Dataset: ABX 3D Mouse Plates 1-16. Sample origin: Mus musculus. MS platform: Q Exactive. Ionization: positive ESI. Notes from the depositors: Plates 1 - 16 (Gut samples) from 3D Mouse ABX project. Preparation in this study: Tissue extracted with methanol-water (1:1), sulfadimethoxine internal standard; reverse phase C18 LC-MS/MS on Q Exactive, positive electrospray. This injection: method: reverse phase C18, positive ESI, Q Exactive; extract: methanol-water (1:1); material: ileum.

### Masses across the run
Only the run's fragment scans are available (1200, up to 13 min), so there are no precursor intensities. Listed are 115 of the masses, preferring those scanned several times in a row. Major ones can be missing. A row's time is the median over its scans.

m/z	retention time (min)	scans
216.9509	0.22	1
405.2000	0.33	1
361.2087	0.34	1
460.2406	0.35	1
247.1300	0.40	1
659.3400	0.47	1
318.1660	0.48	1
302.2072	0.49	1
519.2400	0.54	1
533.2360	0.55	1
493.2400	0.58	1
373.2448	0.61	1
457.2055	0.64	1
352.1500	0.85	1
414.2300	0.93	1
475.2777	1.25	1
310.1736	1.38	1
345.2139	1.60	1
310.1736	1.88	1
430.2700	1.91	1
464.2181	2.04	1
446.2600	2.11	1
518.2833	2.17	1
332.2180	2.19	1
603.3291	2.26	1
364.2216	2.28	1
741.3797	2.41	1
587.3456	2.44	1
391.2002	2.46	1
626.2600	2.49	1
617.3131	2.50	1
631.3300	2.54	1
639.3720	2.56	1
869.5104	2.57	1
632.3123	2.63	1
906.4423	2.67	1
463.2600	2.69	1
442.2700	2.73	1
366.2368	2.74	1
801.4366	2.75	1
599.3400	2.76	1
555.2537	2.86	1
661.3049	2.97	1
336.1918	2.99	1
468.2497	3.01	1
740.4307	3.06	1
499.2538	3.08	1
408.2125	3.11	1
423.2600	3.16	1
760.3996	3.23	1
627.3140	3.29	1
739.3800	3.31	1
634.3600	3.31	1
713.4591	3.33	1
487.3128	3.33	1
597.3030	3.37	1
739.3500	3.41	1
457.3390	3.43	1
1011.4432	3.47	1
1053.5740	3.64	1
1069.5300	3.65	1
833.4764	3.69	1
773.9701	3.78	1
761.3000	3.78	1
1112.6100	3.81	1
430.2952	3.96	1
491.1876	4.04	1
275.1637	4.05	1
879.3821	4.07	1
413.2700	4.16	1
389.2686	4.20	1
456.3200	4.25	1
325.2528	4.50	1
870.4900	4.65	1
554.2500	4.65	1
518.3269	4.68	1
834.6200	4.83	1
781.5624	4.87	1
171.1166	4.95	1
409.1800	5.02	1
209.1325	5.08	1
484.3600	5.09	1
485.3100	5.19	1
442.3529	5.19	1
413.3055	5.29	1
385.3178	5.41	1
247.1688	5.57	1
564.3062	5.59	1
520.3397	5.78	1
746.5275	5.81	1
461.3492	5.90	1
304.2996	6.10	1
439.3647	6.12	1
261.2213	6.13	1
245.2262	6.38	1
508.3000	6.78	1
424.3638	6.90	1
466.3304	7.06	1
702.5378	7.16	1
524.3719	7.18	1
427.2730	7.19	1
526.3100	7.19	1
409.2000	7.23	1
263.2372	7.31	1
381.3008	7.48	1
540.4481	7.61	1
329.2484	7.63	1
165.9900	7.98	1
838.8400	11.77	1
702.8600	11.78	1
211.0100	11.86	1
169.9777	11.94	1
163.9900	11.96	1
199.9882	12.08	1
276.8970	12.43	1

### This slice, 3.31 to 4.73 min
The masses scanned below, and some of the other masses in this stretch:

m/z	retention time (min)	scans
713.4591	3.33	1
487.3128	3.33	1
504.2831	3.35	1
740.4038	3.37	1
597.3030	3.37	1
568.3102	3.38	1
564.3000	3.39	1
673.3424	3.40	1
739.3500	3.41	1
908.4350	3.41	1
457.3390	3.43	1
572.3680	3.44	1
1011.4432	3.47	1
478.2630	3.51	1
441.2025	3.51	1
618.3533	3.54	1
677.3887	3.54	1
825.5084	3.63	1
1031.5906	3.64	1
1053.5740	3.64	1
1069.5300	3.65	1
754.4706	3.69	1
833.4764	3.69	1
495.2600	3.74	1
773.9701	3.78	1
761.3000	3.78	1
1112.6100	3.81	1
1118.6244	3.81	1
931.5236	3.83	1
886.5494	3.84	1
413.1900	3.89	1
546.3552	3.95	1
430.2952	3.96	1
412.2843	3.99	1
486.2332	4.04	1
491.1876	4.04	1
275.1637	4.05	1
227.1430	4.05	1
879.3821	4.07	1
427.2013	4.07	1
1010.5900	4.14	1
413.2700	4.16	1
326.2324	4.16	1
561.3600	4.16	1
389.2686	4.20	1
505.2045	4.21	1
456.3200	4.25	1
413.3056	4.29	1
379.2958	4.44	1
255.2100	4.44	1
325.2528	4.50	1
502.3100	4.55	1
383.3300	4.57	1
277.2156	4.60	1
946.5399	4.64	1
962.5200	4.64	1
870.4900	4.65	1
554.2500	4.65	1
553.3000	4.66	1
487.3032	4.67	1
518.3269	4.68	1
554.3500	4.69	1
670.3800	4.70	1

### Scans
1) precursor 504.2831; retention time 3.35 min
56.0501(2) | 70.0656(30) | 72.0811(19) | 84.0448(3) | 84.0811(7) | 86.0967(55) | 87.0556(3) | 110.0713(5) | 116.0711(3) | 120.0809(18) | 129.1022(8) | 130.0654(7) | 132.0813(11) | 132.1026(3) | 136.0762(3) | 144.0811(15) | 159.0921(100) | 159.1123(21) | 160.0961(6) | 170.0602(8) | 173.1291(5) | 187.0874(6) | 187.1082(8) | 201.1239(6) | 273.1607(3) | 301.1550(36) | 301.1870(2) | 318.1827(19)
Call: C25H38N5O6+; most likely C25H37N5O6 as [M+H]+. No structure assigned.
Possible structures for C25H37N5O6 [M+H]+ (probability):
- CCC(C)C(NC(=O)C(Cc1c[nH]c2ccccc12)NC(=O)C(NC(=O)C(N)CO)C(C)C)C(=O)O (in silico), p=0.08
- CC(C)CC(NC(=O)C(Cc1c[nH]c2ccccc12)NC(=O)C(NC(=O)C(N)CO)C(C)C)C(=O)O (in silico), p=0.04
- not listed, p=0.88
Annotated peaks:
- 318.1827: C17H24N3O3+
- 301.1550: C17H21N2O3+
- 201.1239: C9H17N2O3+
- 187.1082: C8H15N2O3+
- 187.0874: C11H11N2O+
- 173.1291: C8H17N2O2+
- 170.0602: C11H8NO+
- 159.1123: C7H15N2O2+
- 159.0921: C10H11N2+
- 144.0811: C10H10N+
- 132.0813: C9H10N+
- 130.0654: C9H8N+
- 129.1022: C6H13N2O+
- 120.0809: C8H10N+
- 110.0713: C5H8N3+
- 86.0967: C5H12N+
- 84.0811: C5H10N+
- 72.0811: C4H10N+
- 70.0656: C4H8N+

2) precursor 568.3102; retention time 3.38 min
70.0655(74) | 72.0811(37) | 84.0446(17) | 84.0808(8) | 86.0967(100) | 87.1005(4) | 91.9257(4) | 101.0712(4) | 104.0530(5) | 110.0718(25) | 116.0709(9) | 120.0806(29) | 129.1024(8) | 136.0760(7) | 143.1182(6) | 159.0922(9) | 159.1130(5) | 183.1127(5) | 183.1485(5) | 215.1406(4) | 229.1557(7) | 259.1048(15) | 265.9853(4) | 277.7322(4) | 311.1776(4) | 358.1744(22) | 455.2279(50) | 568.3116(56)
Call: C28H43N5NaO6+; most likely C28H43N5O6 as [M+Na]+. No structure assigned. Class: Polypeptides. This ion alone may not settle the call.
Annotated peaks:
- 568.3116: C28H43N5NaO6+ precursor
- 183.1127: C9H15N2O2+
- 159.1130: C7H15N2O2+
- 159.0922: C10H11N2+
- 143.1182: C7H15N2O+
- 136.0760: C8H10NO+
- 129.1024: C6H13N2O+
- 120.0806: C8H10N+
- 116.0709: C5H10NO2+
- 110.0718: C5H8N3+
- 101.0712: C4H9N2O+
- 86.0967: C5H12N+
- 84.0808: C5H10N+
- 84.0446: C4H6NO+
- 72.0811: C4H10N+
- 70.0655: C4H8N+

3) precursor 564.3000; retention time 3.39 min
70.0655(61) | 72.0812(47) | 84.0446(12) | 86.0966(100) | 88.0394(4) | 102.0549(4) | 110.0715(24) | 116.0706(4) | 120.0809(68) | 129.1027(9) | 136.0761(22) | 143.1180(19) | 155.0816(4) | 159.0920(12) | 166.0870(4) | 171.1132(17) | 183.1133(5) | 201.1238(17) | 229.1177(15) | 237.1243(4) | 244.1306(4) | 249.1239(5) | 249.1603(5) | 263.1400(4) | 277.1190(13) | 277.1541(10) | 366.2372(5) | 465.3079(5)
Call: C27H42N5O8+; most likely C27H41N5O8 as [M+H]+. No structure assigned.
Annotated peaks:
- 465.3079: C24H41N4O5+
- 277.1541: C15H21N2O3+
- 277.1190: C14H17N2O4+
- 263.1400: C14H19N2O3+
- 249.1603: C14H21N2O2+
- 249.1239: C13H17N2O3+
- 201.1238: C9H17N2O3+
- 183.1133: C9H15N2O2+
- 171.1132: C8H15N2O2+
- 159.0920: C10H11N2+
- 155.0816: C7H11N2O2+
- 143.1180: C7H15N2O+
- 136.0761: C8H10NO+
- 129.1027: C6H13N2O+
- 120.0809: C8H10N+
- 116.0706: C5H10NO2+
- 110.0715: C5H8N3+
- 88.0394: C3H6NO2+
- 86.0966: C5H12N+
- 84.0446: C4H6NO+
- 72.0812: C4H10N+
- 70.0655: C4H8N+

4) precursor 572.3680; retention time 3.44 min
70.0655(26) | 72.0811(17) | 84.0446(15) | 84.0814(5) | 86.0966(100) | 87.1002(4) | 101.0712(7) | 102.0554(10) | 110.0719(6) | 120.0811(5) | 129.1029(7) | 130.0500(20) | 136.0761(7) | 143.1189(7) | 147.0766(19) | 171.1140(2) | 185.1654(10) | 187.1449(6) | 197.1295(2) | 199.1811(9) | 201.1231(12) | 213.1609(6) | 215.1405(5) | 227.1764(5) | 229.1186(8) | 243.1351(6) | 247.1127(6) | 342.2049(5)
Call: C27H50N5O8+; most likely C27H49N5O8 as [M+H]+. No structure assigned.
Annotated peaks:
- 247.1127: C18H15O+
- 243.1351: C11H19N2O4+
- 229.1186: C10H17N2O4+
- 227.1764: C12H23N2O2+
- 215.1405: C10H19N2O3+
- 213.1609: C11H21N2O2+
- 201.1231: C9H17N2O3+
- 199.1811: C11H23N2O+
- 187.1449: C9H19N2O2+
- 185.1654: C10H21N2O+
- 147.0766: C5H11N2O3+
- 143.1189: C7H15N2O+
- 136.0761: C8H10NO+
- 130.0500: C5H8NO3+
- 129.1029: C6H13N2O+
- 120.0811: C8H10N+
- 110.0719: C5H8N3+
- 102.0554: C4H8NO2+
- 101.0712: C4H9N2O+
- 86.0966: C5H12N+
- 84.0814: C5H10N+
- 84.0446: C4H6NO+
- 72.0811: C4H10N+
- 70.0655: C4H8N+

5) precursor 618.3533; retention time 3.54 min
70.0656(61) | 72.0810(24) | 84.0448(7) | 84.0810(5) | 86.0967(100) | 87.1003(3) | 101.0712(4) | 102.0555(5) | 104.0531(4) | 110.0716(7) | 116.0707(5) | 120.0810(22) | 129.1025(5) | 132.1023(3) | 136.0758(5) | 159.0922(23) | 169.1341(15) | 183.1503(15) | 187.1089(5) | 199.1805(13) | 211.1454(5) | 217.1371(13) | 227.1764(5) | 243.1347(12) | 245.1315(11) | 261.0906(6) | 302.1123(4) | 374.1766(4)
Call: C31H48N5O8+; most likely C31H47N5O8 as [M+H]+. No structure assigned. Class: Polypeptides.
Possible structures for C31H47N5O8 [M+H]+ (probability):
- CCC(C)C(NC(=O)C(N)CCC(=O)O)C(=O)NC(CC(C)C)C(=O)N1CCCC1C(=O)NC(Cc1ccccc1)C(=O)O (in silico), p=0.08
- CCC(C)C(NC(=O)C(N)CCC(=O)O)C(=O)NC(C(=O)N1CCCC1C(=O)NC(Cc1ccccc1)C(=O)O)C(C)CC (in silico), p=0.06
- not listed, p=0.86
Annotated peaks:
- 261.0906: C18H13O2+
- 243.1347: C11H19N2O4+
- 227.1764: C12H23N2O2+
- 211.1454: C11H19N2O2+
- 199.1805: C11H23N2O+
- 187.1089: C8H15N2O3+
- 183.1503: C10H19N2O+
- 169.1341: C9H17N2O+
- 159.0922: C10H11N2+
- 136.0758: C8H10NO+
- 129.1025: C6H13N2O+
- 120.0810: C8H10N+
- 116.0707: C5H10NO2+
- 110.0716: C5H8N3+
- 102.0555: C4H8NO2+
- 101.0712: C4H9N2O+
- 86.0967: C5H12N+
- 84.0810: C5H10N+
- 84.0448: C4H6NO+
- 72.0810: C4H10N+
- 70.0656: C4H8N+

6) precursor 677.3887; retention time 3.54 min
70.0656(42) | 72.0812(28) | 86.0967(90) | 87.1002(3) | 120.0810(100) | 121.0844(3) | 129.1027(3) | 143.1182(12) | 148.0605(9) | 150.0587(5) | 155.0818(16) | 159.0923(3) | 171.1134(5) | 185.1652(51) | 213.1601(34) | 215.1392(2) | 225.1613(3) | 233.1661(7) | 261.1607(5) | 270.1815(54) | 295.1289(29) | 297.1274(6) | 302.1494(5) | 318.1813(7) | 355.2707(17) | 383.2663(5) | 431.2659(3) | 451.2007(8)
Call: C33H53N6O9+; most likely C33H52N6O9 as [M+H]+. No structure assigned.
Annotated peaks:
- 355.2707: C18H35N4O3+
- 318.1813: C17H24N3O3+
- 297.1274: C22H17O+
- 295.1289: C14H19N2O5+
- 270.1815: C13H24N3O3+
- 261.1607: C15H21N2O2+
- 233.1661: C14H21N2O+
- 213.1601: C11H21N2O2+
- 185.1652: C10H21N2O+
- 171.1134: C8H15N2O2+
- 155.0818: C7H11N2O2+
- 148.0605: C5H10NO4+
- 143.1182: C7H15N2O+
- 120.0810: C8H10N+
- 86.0967: C5H12N+
- 72.0812: C4H10N+
- 70.0656: C4H8N+

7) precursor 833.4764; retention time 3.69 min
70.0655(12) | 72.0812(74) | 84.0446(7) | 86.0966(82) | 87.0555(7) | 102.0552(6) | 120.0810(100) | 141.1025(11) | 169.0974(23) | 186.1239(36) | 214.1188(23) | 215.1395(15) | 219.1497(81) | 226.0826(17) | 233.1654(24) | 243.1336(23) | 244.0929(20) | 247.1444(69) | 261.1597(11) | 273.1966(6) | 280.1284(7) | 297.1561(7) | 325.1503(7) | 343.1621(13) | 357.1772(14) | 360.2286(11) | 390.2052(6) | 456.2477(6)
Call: C40H65N8O11+; most likely C40H64N8O11 as [M+H]+. No structure assigned. Class: Carboxylic acids and derivatives.
Annotated peaks:
- 360.2286: C20H30N3O3+
- 273.1966: C17H25N2O+
- 261.1597: C15H21N2O2+
- 247.1444: C14H19N2O2+
- 244.0929: C9H14N3O5+
- 243.1336: C11H19N2O4+
- 233.1654: C14H21N2O+
- 226.0826: C9H12N3O4+
- 219.1497: C13H19N2O+
- 215.1395: C10H19N2O3+
- 214.1188: C9H16N3O3+
- 186.1239: C8H16N3O2+
- 169.0974: C8H13N2O2+
- 141.1025: C7H13N2O+
- 120.0810: C8H10N+
- 102.0552: C4H8NO2+
- 87.0555: C3H7N2O+
- 86.0966: C5H12N+
- 84.0446: C4H6NO+
- 72.0812: C4H10N+
- 70.0655: C4H8N+

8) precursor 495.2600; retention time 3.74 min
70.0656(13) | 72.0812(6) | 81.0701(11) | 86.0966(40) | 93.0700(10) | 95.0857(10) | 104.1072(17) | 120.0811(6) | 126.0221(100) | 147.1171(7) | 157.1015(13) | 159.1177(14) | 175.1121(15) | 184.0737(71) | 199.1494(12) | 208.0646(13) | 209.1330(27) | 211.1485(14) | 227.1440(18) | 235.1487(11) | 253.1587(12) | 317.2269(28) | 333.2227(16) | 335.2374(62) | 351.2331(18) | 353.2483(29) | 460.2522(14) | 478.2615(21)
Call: Fragments with one fitting formula: 159.1177 C12H15+, 157.1015 C12H13+, 147.1171 C11H15+, 120.0811 C8H10N+, 104.1072 C5H14NO+, 95.0857 C7H11+, 93.0700 C7H9+, 86.0966 C5H12N+, 81.0701 C6H9+, 72.0812 C4H10N+, 70.0656 C4H8N+. Formula candidates: C27H35N4O5+ 0.09.

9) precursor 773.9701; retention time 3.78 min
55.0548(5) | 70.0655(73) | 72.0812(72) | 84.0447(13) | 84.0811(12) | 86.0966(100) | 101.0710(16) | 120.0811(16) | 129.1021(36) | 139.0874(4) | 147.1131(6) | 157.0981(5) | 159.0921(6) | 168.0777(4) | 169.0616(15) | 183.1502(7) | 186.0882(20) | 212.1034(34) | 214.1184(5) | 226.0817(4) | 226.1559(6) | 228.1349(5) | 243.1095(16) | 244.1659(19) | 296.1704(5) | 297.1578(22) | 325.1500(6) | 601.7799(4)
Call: Fragments with one fitting formula: 159.0921 C10H11N2+, 147.1131 C6H15N2O2+, 120.0811 C8H10N+, 101.0710 C4H9N2O+, 86.0966 C5H12N+, 84.0811 C5H10N+, 84.0447 C4H6NO+, 72.0812 C4H10N+, 70.0655 C4H8N+.

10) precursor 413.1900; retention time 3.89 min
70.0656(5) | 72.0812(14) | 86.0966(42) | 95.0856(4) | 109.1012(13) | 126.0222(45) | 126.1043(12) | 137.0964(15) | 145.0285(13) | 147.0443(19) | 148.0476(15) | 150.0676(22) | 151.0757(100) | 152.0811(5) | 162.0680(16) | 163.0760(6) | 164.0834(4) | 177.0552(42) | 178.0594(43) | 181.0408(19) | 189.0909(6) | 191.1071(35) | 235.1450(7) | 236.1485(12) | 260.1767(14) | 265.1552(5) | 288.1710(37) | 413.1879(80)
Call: Fragments with one fitting formula: 137.0964 C9H13O+, 109.1012 C8H13+, 86.0966 C5H12N+, 72.0812 C4H10N+.

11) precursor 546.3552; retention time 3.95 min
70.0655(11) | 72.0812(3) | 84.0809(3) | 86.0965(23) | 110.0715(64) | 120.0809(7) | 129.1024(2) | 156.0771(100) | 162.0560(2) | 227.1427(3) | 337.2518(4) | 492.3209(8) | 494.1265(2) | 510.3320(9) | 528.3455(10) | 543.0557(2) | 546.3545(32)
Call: C30H47N3O6, seen as [M+H]+. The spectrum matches His-CA, CC(CCC(=O)NC(Cc1c[nH]cn1)C(=O)O)C1CCC2C3C(O)CC4CC(O)CCC4(C)C3CC(O)C12C (MSI level 2). Ambiguous: His-bMCA (CC(CCC(=O)NC(Cc1c[nH]cn1)C(=O)O)C1CCC2C3C(O)C(O)C4CC(O)CCC4(C)C3CCC12C) fits too.
Annotated peaks:
- 546.3545: C30H48N3O6+ precursor
- 528.3455: C30H46N3O5+
- 510.3320: C30H44N3O4+
- 156.0771: C6H10N3O2+
- 120.0809: C8H10N+
- 110.0715: C5H8N3+
- 86.0965: C5H12N+
- 72.0812: C4H10N+
- 70.0655: C4H8N+

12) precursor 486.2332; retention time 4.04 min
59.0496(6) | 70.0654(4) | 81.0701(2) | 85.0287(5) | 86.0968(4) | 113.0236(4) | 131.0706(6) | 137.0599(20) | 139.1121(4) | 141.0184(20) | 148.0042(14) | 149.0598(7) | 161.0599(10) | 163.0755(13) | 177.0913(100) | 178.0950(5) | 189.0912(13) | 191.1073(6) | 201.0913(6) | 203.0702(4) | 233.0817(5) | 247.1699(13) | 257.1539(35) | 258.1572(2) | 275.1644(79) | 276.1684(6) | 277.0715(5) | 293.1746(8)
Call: C23H36NO10+; most likely C23H32O10 as [M+NH4]+. No structure assigned.
Annotated peaks:
- 293.1746: C17H25O4+
- 275.1644: C17H23O3+
- 257.1539: C17H21O2+
- 247.1699: C16H23O2+
- 233.0817: C13H13O4+
- 201.0913: C13H13O2+
- 191.1073: C12H15O2+
- 189.0912: C12H13O2+
- 177.0913: C11H13O2+
- 163.0755: C10H11O2+
- 161.0599: C10H9O2+
- 149.0598: C9H9O2+
- 141.0184: C6H5O4+
- 137.0599: C8H9O2+
- 131.0706: C6H11O3+
- 85.0287: C4H5O2+
- 59.0496: C3H7O+

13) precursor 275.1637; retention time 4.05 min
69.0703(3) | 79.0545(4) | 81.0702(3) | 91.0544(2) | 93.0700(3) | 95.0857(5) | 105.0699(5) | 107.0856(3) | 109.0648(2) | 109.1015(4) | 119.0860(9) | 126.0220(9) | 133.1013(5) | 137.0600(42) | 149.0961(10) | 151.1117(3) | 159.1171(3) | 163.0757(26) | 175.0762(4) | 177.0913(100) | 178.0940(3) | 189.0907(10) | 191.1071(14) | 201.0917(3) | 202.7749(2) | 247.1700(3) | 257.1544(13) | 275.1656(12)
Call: The ion is C17H23O3+.
Annotated peaks:
- 275.1656: C17H23O3+ precursor
- 257.1544: C17H21O2+
- 191.1071: C12H15O2+
- 189.0907: C12H13O2+
- 177.0913: C11H13O2+
- 163.0757: C10H11O2+
- 149.0961: C10H13O+
- 137.0600: C8H9O2+
- 133.1013: C10H13+
- 119.0860: C9H11+
- 105.0699: C8H9+
- 95.0857: C7H11+

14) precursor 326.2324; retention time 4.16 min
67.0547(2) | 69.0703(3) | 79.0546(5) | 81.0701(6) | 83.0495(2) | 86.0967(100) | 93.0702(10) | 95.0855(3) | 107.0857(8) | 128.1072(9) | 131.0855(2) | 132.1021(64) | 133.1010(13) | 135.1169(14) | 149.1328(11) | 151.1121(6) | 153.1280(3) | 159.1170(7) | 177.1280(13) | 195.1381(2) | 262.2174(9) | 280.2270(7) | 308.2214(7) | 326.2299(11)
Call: The ion is C18H32NO4+. Class: Carboxylic acids and derivatives.
Possible structures for C18H31NO4 [M+H]+ (probability):
- N-<9,10-dihydrojasmonoyl>-(S)-isoleucine, CCCCCC1C(=O)CCC1CC(=O)NC(C(=O)O)C(C)CC, p=0.21
- not listed, p=0.79
Annotated peaks:
- 326.2299: C18H32NO4+ precursor
- 308.2214: C18H30NO3+
- 280.2270: C17H30NO2+
- 262.2174: C17H28NO+
- 177.1280: C12H17O+
- 159.1170: C12H15+
- 151.1121: C10H15O+
- 149.1328: C11H17+
- 135.1169: C10H15+
- 133.1010: C10H13+
- 132.1021: C6H14NO2+
- 128.1072: C7H14NO+
- 107.0857: C8H11+
- 93.0702: C7H9+
- 86.0967: C5H12N+
- 81.0701: C6H9+
- 79.0546: C6H7+

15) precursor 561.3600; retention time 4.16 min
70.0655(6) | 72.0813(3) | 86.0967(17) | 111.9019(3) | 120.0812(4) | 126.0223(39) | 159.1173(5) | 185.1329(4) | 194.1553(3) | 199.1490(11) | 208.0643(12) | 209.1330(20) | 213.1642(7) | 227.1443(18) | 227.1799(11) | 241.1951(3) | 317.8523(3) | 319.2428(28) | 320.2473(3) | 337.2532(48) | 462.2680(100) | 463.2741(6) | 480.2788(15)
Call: C28H53N2O7S+; most likely C28H49NO7S as [M+NH4]+. No structure assigned. Class: Steroids and steroid derivatives.
Annotated peaks:
- 480.2788: C26H42NO5S+
- 462.2680: C26H40NO4S+
- 337.2532: C16H37N2O3S+
- 319.2428: C16H35N2O2S+
- 227.1799: C17H23+
- 227.1443: C16H19O+
- 213.1642: C16H21+
- 208.0643: C7H14NO4S+
- 199.1490: C15H19+
- 185.1329: C14H17+
- 159.1173: C12H15+
- 126.0223: C2H8NO3S+
- 86.0967: C5H12N+
- 70.0655: C4H8N+

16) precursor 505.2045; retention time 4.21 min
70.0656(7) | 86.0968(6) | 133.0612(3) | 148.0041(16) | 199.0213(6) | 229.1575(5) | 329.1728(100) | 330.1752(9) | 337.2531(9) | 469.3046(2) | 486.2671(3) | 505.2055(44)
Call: C24H34NaO10+; most likely C24H34O10 as [M+Na]+. No structure assigned.
Annotated peaks:
- 505.2055: C24H34NaO10+ precursor
- 329.1728: C18H26NaO4+
- 229.1575: C14H22NaO+
- 199.0213: C6H8NaO6+

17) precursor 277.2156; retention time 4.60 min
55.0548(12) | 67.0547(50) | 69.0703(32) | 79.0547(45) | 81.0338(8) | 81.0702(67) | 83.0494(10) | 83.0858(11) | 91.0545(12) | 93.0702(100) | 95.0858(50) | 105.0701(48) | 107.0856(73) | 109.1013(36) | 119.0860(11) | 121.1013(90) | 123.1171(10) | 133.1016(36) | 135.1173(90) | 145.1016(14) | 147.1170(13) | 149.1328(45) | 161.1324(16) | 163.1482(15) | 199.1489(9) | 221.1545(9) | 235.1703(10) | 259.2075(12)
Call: FA 18:3;O, C18H30O3, [M+H-H2O]+ (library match).
Annotated peaks:
- 235.1703: C15H23O2+
- 221.1545: C14H21O2+
- 163.1482: C12H19+
- 161.1324: C12H17+
- 149.1328: C11H17+
- 147.1170: C11H15+
- 145.1016: C11H13+
- 135.1173: C10H15+
- 133.1016: C10H13+
- 123.1171: C9H15+
- 121.1013: C9H13+
- 119.0860: C9H11+
- 109.1013: C8H13+
- 107.0856: C8H11+
- 105.0701: C8H9+
- 95.0858: C7H11+
- 93.0702: C7H9+
- 91.0545: C7H7+
- 83.0858: C6H11+
- 81.0702: C6H9+
- 79.0547: C6H7+
- 69.0703: C5H9+
- 67.0547: C5H7+
- 55.0548: C4H7+

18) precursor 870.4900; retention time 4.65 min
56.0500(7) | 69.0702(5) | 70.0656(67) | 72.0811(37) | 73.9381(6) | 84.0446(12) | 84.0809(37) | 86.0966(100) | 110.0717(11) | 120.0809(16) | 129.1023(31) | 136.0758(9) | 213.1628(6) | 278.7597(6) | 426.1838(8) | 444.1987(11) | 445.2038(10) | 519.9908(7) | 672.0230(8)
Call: Fragments with one fitting formula: 120.0809 C8H10N+, 86.0966 C5H12N+, 84.0809 C5H10N+, 84.0446 C4H6NO+, 72.0811 C4H10N+, 70.0656 C4H8N+, 69.0702 C5H9+, 56.0500 C3H6N+.

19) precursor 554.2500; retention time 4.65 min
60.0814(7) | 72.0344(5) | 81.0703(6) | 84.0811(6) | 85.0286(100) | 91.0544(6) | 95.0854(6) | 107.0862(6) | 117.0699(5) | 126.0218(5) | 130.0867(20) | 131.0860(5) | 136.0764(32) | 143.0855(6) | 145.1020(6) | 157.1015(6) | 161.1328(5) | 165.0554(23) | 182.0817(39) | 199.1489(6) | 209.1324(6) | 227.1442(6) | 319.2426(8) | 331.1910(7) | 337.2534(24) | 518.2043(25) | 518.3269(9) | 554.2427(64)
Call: Fragments with one fitting formula: 157.1015 C12H13+, 145.1020 C11H13+, 143.0855 C11H11+, 136.0764 C8H10NO+, 131.0860 C10H11+, 130.0867 C6H12NO2+, 117.0699 C9H9+, 107.0862 C8H11+, 95.0854 C7H11+, 91.0544 C7H7+, 85.0286 C4H5O2+, 84.0811 C5H10N+, 81.0703 C6H9+, 60.0814 C3H10N+.

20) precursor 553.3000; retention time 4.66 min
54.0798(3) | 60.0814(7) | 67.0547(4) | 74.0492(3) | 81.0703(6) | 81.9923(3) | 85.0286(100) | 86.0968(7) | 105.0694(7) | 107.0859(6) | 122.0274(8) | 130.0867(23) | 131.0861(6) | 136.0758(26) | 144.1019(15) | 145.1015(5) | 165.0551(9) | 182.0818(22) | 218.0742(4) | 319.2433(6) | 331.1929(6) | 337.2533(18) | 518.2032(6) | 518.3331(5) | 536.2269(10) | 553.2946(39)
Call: Fragments with one fitting formula: 145.1015 C11H13+, 131.0861 C10H11+, 130.0867 C6H12NO2+, 107.0859 C8H11+, 105.0694 C8H9+, 86.0968 C5H12N+, 85.0286 C4H5O2+, 81.0703 C6H9+, 60.0814 C3H10N+.

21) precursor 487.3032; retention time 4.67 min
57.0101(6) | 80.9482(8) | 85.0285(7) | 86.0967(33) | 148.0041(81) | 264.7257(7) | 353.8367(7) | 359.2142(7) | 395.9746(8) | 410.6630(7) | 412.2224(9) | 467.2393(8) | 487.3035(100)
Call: Fragments with one fitting formula: 86.0967 C5H12N+, 85.0285 C4H5O2+.

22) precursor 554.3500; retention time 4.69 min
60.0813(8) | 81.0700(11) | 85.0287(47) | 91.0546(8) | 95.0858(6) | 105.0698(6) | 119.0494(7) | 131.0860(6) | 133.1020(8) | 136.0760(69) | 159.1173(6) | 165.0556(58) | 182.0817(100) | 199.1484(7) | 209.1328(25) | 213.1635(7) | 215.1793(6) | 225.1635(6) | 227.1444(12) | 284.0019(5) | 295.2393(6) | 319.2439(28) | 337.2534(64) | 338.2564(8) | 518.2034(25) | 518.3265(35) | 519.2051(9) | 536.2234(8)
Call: The ion is C33H48NO6+.
Annotated peaks:
- 518.3265: C33H44NO4+
- 337.2534: C24H33O+
- 319.2439: C24H31+
- 227.1444: C16H19O+
- 225.1635: C17H21+
- 215.1793: C16H23+
- 213.1635: C16H21+
- 209.1328: C16H17+
- 199.1484: C15H19+
- 182.0817: C9H12NO3+
- 165.0556: C9H9O3+
- 159.1173: C12H15+
- 136.0760: C8H10NO+
- 133.1020: C10H13+
- 131.0860: C10H11+
- 119.0494: C8H7O+
- 105.0698: C8H9+
- 95.0858: C7H11+
- 91.0546: C7H7+
- 85.0287: C4H5O2+
- 81.0700: C6H9+
- 60.0813: C3H10N+

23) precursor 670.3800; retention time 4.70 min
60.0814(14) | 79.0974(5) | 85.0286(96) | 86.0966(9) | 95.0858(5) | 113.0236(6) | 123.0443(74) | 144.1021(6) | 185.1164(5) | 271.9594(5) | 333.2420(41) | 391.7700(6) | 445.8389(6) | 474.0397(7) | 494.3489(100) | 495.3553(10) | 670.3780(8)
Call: C34H56NO12+; most likely C34H55NO12 as [M+H]+. No structure assigned. Class: Fatty Acyls.
Possible structures for C34H55NO12 [M+H]+ (probability):
- C[N+](C)(C)CC(CC(=O)[O-])OC(=O)CCCCCCCCCCCCCCc1cc(O)cc(OC2OC(C(=O)O)C(O)C(O)C2O)c1 (in silico), p=0.22
- not listed, p=0.78
Annotated peaks:
- 670.3780: C34H56NO12+ precursor
- 495.3553: C25H51O9+
- 494.3489: C28H48NO6+
- 333.2420: C21H33O3+
- 144.1021: C7H14NO2+
- 123.0443: C7H7O2+
- 113.0236: C5H5O3+
- 95.0858: C7H11+
- 86.0966: C5H12N+
- 85.0286: C4H5O2+
- 60.0814: C3H10N+

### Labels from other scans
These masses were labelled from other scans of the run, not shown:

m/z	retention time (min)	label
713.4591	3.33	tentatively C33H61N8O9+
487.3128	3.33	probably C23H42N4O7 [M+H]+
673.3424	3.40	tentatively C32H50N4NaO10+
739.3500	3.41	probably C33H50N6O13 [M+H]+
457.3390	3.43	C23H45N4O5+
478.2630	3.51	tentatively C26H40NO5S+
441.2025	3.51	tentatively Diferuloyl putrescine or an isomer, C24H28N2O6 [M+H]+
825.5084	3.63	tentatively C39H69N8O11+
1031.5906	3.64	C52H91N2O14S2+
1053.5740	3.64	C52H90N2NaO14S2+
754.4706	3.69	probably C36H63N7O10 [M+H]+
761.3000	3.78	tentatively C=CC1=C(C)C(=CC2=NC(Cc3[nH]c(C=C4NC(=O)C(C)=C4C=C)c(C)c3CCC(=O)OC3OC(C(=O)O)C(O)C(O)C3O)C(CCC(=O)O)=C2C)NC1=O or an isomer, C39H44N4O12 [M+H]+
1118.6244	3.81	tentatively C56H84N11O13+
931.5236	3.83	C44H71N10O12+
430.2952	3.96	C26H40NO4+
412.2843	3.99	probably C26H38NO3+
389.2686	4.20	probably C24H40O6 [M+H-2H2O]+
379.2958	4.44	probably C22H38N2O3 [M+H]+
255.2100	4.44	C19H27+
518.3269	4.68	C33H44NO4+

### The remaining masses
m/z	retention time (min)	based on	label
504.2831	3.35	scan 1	probably C25H37N5O6 [M+H]+
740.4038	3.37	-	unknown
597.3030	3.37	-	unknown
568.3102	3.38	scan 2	probably C28H43N5O6 [M+Na]+
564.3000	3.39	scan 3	probably C27H41N5O8 [M+H]+
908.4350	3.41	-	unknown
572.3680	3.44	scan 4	probably C27H49N5O8 [M+H]+
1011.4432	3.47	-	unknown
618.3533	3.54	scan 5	probably C31H47N5O8 [M+H]+
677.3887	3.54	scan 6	probably C33H52N6O9 [M+H]+
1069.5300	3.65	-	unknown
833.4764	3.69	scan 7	probably C40H64N8O11 [M+H]+
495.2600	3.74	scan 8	unknown
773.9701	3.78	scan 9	unknown
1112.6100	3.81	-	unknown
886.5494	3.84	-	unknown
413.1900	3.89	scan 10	unknown
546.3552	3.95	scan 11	putatively His-CA or an isomer, C30H47N3O6 [M+H]+
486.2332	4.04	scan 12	probably C23H32O10 [M+NH4]+
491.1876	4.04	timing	probably [M+Na]+ of the molecule that gives 486.2332 (C23H32O10)
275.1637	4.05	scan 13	C17H23O3+
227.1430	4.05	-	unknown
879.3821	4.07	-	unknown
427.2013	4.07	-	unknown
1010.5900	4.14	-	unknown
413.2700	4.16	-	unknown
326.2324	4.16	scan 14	C18H32NO4+
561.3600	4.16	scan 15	probably C28H49NO7S [M+NH4]+
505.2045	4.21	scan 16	probably C24H34O10 [M+Na]+
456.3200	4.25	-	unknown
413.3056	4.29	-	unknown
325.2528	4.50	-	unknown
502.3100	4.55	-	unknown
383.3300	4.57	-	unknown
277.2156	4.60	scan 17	putatively FA 18:3;O, C18H30O3 [M+H-H2O]+
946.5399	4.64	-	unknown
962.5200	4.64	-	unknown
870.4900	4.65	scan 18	unknown
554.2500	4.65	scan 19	unknown
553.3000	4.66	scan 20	unknown
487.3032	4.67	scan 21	unknown
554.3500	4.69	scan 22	C33H48NO6+
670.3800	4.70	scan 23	probably C34H55NO12 [M+H]+

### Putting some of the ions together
- At 4.04 min, 2 masses probably come from one molecule, C23H32O10: 486.2332 [M+NH4]+ and 491.1876 [M+Na]+.